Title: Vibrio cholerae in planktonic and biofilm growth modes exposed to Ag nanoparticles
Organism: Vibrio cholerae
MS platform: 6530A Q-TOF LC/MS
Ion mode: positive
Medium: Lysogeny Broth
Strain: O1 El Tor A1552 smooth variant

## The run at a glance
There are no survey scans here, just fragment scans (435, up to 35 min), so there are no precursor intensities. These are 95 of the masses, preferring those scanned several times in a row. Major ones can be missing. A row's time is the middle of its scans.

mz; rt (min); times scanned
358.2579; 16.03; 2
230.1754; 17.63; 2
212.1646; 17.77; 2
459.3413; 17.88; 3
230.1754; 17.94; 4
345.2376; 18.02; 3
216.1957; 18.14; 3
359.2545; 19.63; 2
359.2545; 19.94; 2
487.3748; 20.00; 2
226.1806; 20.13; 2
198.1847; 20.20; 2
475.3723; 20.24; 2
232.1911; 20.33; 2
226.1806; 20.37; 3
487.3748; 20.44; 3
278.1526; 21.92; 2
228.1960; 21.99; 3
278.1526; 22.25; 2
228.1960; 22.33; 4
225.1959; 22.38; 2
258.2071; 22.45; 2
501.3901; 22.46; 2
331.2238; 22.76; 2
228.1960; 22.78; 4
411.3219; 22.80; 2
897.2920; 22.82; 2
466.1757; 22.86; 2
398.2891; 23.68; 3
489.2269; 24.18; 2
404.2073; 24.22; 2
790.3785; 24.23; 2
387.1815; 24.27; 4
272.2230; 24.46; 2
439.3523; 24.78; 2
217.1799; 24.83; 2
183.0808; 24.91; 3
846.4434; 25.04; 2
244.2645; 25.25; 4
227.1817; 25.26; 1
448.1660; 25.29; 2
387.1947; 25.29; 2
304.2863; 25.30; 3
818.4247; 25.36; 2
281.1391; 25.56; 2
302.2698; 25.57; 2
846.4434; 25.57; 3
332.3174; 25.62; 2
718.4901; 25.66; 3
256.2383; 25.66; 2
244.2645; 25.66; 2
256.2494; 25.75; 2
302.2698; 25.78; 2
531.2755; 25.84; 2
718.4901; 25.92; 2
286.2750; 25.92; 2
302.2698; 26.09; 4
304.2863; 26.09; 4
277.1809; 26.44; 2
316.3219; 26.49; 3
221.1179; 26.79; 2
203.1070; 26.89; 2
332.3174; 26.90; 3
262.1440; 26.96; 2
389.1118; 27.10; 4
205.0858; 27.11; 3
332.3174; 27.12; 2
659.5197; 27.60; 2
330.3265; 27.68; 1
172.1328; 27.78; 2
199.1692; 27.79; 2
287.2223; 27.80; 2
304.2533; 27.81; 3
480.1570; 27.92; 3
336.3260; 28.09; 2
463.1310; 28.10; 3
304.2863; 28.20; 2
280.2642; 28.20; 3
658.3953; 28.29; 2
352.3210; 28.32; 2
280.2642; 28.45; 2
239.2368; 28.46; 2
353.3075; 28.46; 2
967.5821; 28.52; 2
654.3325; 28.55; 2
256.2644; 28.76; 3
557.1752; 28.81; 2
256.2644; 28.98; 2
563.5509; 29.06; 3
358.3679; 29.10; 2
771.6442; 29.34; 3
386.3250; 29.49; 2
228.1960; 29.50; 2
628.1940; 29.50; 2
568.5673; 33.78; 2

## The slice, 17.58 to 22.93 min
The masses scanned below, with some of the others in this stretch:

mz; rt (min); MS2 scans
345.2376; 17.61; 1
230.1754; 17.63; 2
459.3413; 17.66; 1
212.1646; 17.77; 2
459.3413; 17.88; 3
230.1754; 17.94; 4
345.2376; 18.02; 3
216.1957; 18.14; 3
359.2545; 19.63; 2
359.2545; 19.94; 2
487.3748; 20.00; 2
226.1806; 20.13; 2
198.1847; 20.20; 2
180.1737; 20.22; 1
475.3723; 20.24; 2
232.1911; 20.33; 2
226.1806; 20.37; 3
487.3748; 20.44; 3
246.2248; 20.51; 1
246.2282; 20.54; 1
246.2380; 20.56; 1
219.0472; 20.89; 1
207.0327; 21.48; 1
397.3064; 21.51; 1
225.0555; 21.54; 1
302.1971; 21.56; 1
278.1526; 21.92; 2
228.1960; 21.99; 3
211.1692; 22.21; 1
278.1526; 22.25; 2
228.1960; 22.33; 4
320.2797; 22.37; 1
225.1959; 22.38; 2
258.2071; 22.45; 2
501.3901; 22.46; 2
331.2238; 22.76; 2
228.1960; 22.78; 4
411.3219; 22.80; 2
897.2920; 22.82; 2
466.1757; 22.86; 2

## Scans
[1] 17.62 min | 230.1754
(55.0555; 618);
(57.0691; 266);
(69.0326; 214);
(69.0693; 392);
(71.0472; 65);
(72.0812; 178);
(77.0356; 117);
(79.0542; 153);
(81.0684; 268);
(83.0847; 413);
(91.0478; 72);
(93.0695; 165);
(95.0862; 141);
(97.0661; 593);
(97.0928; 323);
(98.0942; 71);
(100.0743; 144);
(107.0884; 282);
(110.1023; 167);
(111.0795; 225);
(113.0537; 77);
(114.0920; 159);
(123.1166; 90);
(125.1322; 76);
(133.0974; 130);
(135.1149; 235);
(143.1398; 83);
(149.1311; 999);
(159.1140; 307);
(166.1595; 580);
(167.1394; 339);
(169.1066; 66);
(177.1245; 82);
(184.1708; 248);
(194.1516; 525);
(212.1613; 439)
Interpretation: Ion C12H24NO3+, likely [M+H]+ of C12H23NO3; structure open. Estimated probability 0.96. Class: Fatty Acyls.
Ranked candidates for C12H23NO3 [M+H]+:
0.20 12-amino-12-oxododecanoic acid, NC(=O)CCCCCCCCCCC(=O)O (in silico)
0.80 other
Annotated peaks:
57.0691 C4H9+
69.0326 C4H5O+
69.0693 C5H9+
72.0812 C4H10N+
79.0542 C6H7+
81.0684 C6H9+
83.0847 C6H11+
93.0695 C7H9+
95.0862 C7H11+
100.0743 C5H10NO+
111.0795 C7H11O+
114.0920 C6H12NO+
123.1166 C9H15+
125.1322 C9H17+
149.1311 C11H17+
166.1595 C11H20N+ (loss of CH2O2 + H2O)
194.1516 C12H20NO+ (loss of 2 H2O)

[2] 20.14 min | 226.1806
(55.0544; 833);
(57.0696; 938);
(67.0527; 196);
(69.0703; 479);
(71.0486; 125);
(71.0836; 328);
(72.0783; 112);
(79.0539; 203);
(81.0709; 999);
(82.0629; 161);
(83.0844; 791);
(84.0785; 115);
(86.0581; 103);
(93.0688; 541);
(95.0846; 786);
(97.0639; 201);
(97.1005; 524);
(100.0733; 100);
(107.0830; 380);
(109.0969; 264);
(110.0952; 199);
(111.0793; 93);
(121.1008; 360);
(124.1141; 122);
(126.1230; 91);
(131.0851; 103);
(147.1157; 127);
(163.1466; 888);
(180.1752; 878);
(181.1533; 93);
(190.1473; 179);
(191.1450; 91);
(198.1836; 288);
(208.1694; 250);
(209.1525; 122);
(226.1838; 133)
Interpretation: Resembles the [M+H-H2O]+ spectrum of FA 13:1;O2 (m/z 227.1642); the precursor differs by +HN -O. 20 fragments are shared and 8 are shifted. Ion formula C13H24NO2+. Probably O replaced by NH (such as acid to amide); the site is not known. The scaffold is a hypothesis.
Annotated peaks:
55.0544 C4H7+
57.0696 C4H9+
67.0527 C5H7+
69.0703 C5H9+
71.0486 C4H7O+
79.0539 C6H7+
81.0709 C6H9+
83.0844 C6H11+
93.0688 C7H9+
95.0846 C7H11+
97.0639 C6H9O+
97.1005 C7H13+
110.0952 C7H12N+
111.0793 C7H11O+
121.1008 C9H13+
163.1466 C12H19+ (loss of CH5NO2)
180.1752 C12H22N+ (loss of CH2O2)

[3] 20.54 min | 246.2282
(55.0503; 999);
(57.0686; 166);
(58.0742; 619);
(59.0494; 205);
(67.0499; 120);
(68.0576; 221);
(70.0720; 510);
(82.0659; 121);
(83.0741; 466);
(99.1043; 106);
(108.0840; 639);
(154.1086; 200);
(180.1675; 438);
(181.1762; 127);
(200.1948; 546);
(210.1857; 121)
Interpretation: No confident match or formula.

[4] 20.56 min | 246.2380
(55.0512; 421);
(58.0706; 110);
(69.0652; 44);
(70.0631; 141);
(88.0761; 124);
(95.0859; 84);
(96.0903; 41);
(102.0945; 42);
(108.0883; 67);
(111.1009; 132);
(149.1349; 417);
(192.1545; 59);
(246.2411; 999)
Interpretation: No annotation.

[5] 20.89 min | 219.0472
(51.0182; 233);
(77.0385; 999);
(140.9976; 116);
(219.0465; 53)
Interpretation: [M+H]+ of C12H10O2S, probably Diphenylsulfone, O=S(=O)(c1ccccc1)c1ccccc1. Estimated probability 0.73. Class: Benzene and substituted derivatives.
Ranked candidates for C12H10O2S [M+H]+:
0.73 Diphenylsulfone, O=S(=O)(c1ccccc1)c1ccccc1
0.27 other
Annotated peaks:
77.0385 C6H5+ phenyl
219.0465 C12H11O2S+ (precursor)

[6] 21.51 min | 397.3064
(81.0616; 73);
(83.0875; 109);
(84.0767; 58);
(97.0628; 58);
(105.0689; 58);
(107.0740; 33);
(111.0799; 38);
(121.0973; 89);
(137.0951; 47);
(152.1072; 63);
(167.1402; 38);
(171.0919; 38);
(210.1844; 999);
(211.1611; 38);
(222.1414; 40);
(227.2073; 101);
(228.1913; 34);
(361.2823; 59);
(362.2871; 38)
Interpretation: Best ion formula, uncertain: C22H41N2O4+. Estimated probability 0.81.
Ranked candidates for C22H40N2O4 [M+H]+:
0.13 2-[[(Z)-13-(heptanoylamino)tridec-8-enoyl]amino]acetic acid, CCCCCCC(=O)NCCCCC=CCCCCCCC(=O)NCC(=O)O
0.87 other
Annotated peaks:
105.0689 C8H9+
121.0973 C4H13N2O2+
137.0951 C9H13O+
152.1072 C9H14NO+
210.1844 C13H24NO+
361.2823 C22H37N2O2+ (loss of 2 H2O)

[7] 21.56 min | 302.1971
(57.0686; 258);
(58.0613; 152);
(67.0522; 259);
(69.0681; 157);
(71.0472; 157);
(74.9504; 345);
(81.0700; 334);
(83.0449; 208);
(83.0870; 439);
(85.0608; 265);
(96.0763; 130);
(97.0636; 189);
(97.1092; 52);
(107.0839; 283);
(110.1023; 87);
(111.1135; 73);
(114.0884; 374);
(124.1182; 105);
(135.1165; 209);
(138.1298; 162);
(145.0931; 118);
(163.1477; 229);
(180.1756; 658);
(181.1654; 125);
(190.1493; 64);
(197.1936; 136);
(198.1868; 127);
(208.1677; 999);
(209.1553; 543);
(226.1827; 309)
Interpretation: Best ion formula, uncertain: C15H28NO5+.

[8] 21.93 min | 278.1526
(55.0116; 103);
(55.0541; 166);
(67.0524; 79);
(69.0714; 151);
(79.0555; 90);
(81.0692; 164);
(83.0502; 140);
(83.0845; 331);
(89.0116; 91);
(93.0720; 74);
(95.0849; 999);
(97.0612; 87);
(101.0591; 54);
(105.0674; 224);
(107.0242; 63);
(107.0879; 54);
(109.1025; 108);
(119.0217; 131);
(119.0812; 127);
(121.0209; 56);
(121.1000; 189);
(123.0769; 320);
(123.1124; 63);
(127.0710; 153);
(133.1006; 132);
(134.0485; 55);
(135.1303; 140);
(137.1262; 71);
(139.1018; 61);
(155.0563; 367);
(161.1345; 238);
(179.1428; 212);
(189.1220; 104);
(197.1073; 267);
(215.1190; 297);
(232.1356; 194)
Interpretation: Candidate ion formulas, none certain: C12H25NO4P+ 0.41. By mass alone: 133.1006 C10H13+, 95.0849 C7H11+, 83.0845 C6H11+, 81.0692 C6H9+, 55.0541 C4H7+.

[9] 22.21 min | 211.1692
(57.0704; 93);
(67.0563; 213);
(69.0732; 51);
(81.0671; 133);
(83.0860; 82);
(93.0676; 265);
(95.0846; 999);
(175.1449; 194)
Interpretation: A weak lead: FA 13:1;O, C13H24O3, [M+H-H2O]+. This scan alone may not settle the call. Estimated probability 0.69.
Annotated peaks:
57.0704 C4H9+
83.0860 C6H11+
95.0846 C7H11+

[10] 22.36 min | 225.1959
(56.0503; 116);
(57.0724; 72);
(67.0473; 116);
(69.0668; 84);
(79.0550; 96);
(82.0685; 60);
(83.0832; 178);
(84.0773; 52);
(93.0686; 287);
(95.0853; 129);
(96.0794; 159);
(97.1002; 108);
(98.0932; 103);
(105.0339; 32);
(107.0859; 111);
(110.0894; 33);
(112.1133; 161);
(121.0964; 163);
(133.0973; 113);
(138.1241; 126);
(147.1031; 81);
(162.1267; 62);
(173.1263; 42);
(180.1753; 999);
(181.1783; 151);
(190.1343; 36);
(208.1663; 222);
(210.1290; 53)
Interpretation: Ion C13H25N2O+, likely [M+H]+ of C13H24N2O; structure open. Estimated probability 0.80.
Annotated peaks:
56.0503 C3H6N+
79.0550 C6H7+
93.0686 C7H9+
95.0853 C7H11+
96.0794 C6H10N+
97.1002 C7H13+
107.0859 C8H11+
162.1267 C11H16N+
180.1753 C12H22N+ (loss of CH3NO)

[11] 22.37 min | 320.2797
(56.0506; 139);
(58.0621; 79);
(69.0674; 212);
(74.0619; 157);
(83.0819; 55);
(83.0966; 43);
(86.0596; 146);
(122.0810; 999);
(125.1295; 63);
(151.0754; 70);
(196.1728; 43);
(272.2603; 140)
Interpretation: The ion is C17H38NO4+. This scan alone may not settle the call. Estimated probability 0.93.
Annotated peaks:
86.0596 C4H8NO+
122.0810 C4H12NO3+

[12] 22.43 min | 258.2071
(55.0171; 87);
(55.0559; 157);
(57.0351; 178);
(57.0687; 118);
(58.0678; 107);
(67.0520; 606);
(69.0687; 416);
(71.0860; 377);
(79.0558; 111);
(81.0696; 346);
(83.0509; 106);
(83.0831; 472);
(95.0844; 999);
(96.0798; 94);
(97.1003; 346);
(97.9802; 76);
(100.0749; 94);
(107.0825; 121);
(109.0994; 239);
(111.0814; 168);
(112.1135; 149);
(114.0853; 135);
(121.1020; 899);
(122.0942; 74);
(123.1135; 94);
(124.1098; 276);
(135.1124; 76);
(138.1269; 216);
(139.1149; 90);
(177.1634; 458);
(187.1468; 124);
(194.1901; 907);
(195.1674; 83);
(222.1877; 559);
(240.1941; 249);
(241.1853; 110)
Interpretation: The ion is C14H28NO3+. Estimated probability 0.99.
Annotated peaks:
55.0171 C3H3O+
57.0687 C4H9+
69.0687 C5H9+
71.0860 C5H11+
81.0696 C6H9+
95.0844 C7H11+
96.0798 C6H10N+
97.1003 C7H13+
100.0749 C5H10NO+
121.1020 C9H13+
138.1269 C9H16N+
177.1634 C13H21+
187.1468 C14H19+
194.1901 C13H24N+ (loss of CH2O2 + H2O)
240.1941 C14H26NO2+ (loss of H2O)

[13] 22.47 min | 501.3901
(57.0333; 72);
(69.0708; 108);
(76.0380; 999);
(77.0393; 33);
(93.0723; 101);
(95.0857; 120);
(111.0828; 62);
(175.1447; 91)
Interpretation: Best ion formula, uncertain: C27H53N2O6+. This scan alone may not settle the call. Estimated probability 0.64.
Annotated peaks:
57.0333 C3H5O+
69.0708 C5H9+
76.0380 C2H6NO2+
95.0857 C7H11+
175.1447 C8H19N2O2+

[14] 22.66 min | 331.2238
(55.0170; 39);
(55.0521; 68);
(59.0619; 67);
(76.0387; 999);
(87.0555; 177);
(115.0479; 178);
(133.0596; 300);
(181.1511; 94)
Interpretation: Ion C16H31N2O5+, likely [M+H]+ of C16H30N2O5; structure open. Estimated probability 0.96. Class: Carboxylic acids and derivatives.
Ranked candidates for C16H30N2O5 [M+H]+:
0.20 CCCCCCCCCC(O)CC(=O)NCC(=O)NCC(=O)O (in silico)
0.80 other
Annotated peaks:
76.0387 C2H6NO2+
87.0555 C3H7N2O+
133.0596 C4H9N2O3+

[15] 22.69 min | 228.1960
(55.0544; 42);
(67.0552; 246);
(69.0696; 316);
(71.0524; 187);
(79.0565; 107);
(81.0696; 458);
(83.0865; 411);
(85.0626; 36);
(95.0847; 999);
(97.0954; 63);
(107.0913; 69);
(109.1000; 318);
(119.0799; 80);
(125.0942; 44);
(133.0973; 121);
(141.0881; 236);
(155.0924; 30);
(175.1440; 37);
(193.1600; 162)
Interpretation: The ion is C13H26NO2+. Estimated probability 1.00.
Annotated peaks:
55.0544 C4H7+
67.0552 C5H7+
69.0696 C5H9+
81.0696 C6H9+
83.0865 C6H11+
95.0847 C7H11+
109.1000 C8H13+

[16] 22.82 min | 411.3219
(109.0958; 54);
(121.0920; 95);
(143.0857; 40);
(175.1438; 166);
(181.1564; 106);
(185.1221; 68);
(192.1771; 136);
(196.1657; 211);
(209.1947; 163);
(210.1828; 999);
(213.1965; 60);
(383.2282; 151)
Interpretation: Best ion formula, uncertain: C23H43N2O4+. Estimated probability 0.70.
Annotated peaks:
175.1438 C8H19N2O2+
210.1828 C13H24NO+
213.1965 C12H25N2O+

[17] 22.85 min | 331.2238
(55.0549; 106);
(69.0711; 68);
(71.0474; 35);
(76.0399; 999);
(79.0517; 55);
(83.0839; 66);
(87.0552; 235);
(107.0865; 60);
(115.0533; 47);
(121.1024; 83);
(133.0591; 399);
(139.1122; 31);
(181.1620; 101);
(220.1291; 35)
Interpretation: Ion C16H31N2O5+, likely [M+H]+ of C16H30N2O5; structure open. Estimated probability 0.97. Class: Carboxylic acids and derivatives.
Ranked candidates for C16H30N2O5 [M+H]+:
0.20 CCCCCCCCCC(O)CC(=O)NCC(=O)NCC(=O)O (in silico)
0.80 other
Annotated peaks:
55.0549 C4H7+
76.0399 C2H6NO2+
83.0839 C6H11+
87.0552 C3H7N2O+
115.0533 C9H7+
133.0591 C4H9N2O3+

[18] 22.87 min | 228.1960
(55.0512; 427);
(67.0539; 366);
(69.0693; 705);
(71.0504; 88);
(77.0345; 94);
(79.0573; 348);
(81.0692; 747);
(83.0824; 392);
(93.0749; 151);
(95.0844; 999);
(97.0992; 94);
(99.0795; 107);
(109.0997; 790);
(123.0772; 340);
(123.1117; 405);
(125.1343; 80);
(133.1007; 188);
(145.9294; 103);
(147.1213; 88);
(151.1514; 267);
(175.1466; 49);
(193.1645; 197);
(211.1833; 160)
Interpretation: The ion is C13H26NO2+. This scan alone may not settle the call. Estimated probability 0.98.
Annotated peaks:
67.0539 C5H7+
69.0693 C5H9+
81.0692 C6H9+
95.0844 C7H11+
99.0795 C6H11O+
109.0997 C8H13+
133.1007 C10H13+
175.1466 C13H19+ (loss of 2 H2O + NH3)

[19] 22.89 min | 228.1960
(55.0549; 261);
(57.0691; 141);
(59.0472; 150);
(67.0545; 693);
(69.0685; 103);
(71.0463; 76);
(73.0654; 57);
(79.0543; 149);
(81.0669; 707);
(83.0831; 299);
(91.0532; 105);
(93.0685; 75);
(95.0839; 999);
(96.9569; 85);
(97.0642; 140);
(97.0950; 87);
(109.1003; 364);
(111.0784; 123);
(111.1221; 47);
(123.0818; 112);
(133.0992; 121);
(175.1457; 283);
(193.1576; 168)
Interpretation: The ion is C13H26NO2+. Estimated probability 1.00.
Annotated peaks:
55.0549 C4H7+
57.0691 C4H9+
67.0545 C5H7+
69.0685 C5H9+
73.0654 C4H9O+
79.0543 C6H7+
91.0532 C7H7+
93.0685 C7H9+
95.0839 C7H11+
97.0642 C6H9O+
109.1003 C8H13+
193.1576 C13H21O+ (loss of H2O + NH3)

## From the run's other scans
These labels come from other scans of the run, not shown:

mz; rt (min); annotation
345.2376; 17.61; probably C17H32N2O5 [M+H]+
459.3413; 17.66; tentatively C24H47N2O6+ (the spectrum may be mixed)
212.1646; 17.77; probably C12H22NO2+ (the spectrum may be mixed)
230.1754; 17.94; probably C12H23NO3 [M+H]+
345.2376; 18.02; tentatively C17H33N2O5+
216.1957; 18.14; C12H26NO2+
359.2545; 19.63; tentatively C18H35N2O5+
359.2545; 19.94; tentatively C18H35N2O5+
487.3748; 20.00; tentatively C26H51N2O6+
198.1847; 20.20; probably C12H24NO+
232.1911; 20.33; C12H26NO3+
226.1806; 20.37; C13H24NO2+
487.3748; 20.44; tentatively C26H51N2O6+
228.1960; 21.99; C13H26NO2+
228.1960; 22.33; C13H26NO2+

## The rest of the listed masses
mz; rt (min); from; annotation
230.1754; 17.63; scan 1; probably C12H23NO3 [M+H]+
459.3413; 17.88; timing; probably [2M+H]+ of the molecule that gives 230.1754 (C12H23NO3)
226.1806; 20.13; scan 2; C13H24NO2+
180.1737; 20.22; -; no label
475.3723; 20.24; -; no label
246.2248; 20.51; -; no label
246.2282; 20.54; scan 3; no label
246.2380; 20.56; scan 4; no label
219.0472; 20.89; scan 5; likely Diphenylsulfone, C12H10O2S [M+H]+, usually a lab contaminant
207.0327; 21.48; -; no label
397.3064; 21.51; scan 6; tentatively C22H41N2O4+
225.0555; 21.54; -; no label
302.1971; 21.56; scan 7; tentatively C15H28NO5+
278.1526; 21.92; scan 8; no label
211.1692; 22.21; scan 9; tentatively FA 13:1;O, C13H24O3 [M+H-H2O]+
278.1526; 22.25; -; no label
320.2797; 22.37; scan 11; probably C17H38NO4+
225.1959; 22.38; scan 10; probably C13H24N2O [M+H]+
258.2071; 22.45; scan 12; C14H28NO3+
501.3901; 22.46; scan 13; tentatively C27H53N2O6+
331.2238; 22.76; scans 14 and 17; probably C16H30N2O5 [M+H]+
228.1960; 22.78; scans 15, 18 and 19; C13H26NO2+
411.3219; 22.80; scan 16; tentatively C23H43N2O4+
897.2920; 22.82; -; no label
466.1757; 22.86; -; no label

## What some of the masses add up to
- At 17.94 min, 2 masses probably come from one molecule, C12H23NO3: 230.1754 [M+H]+ and 459.3413 [2M+H]+.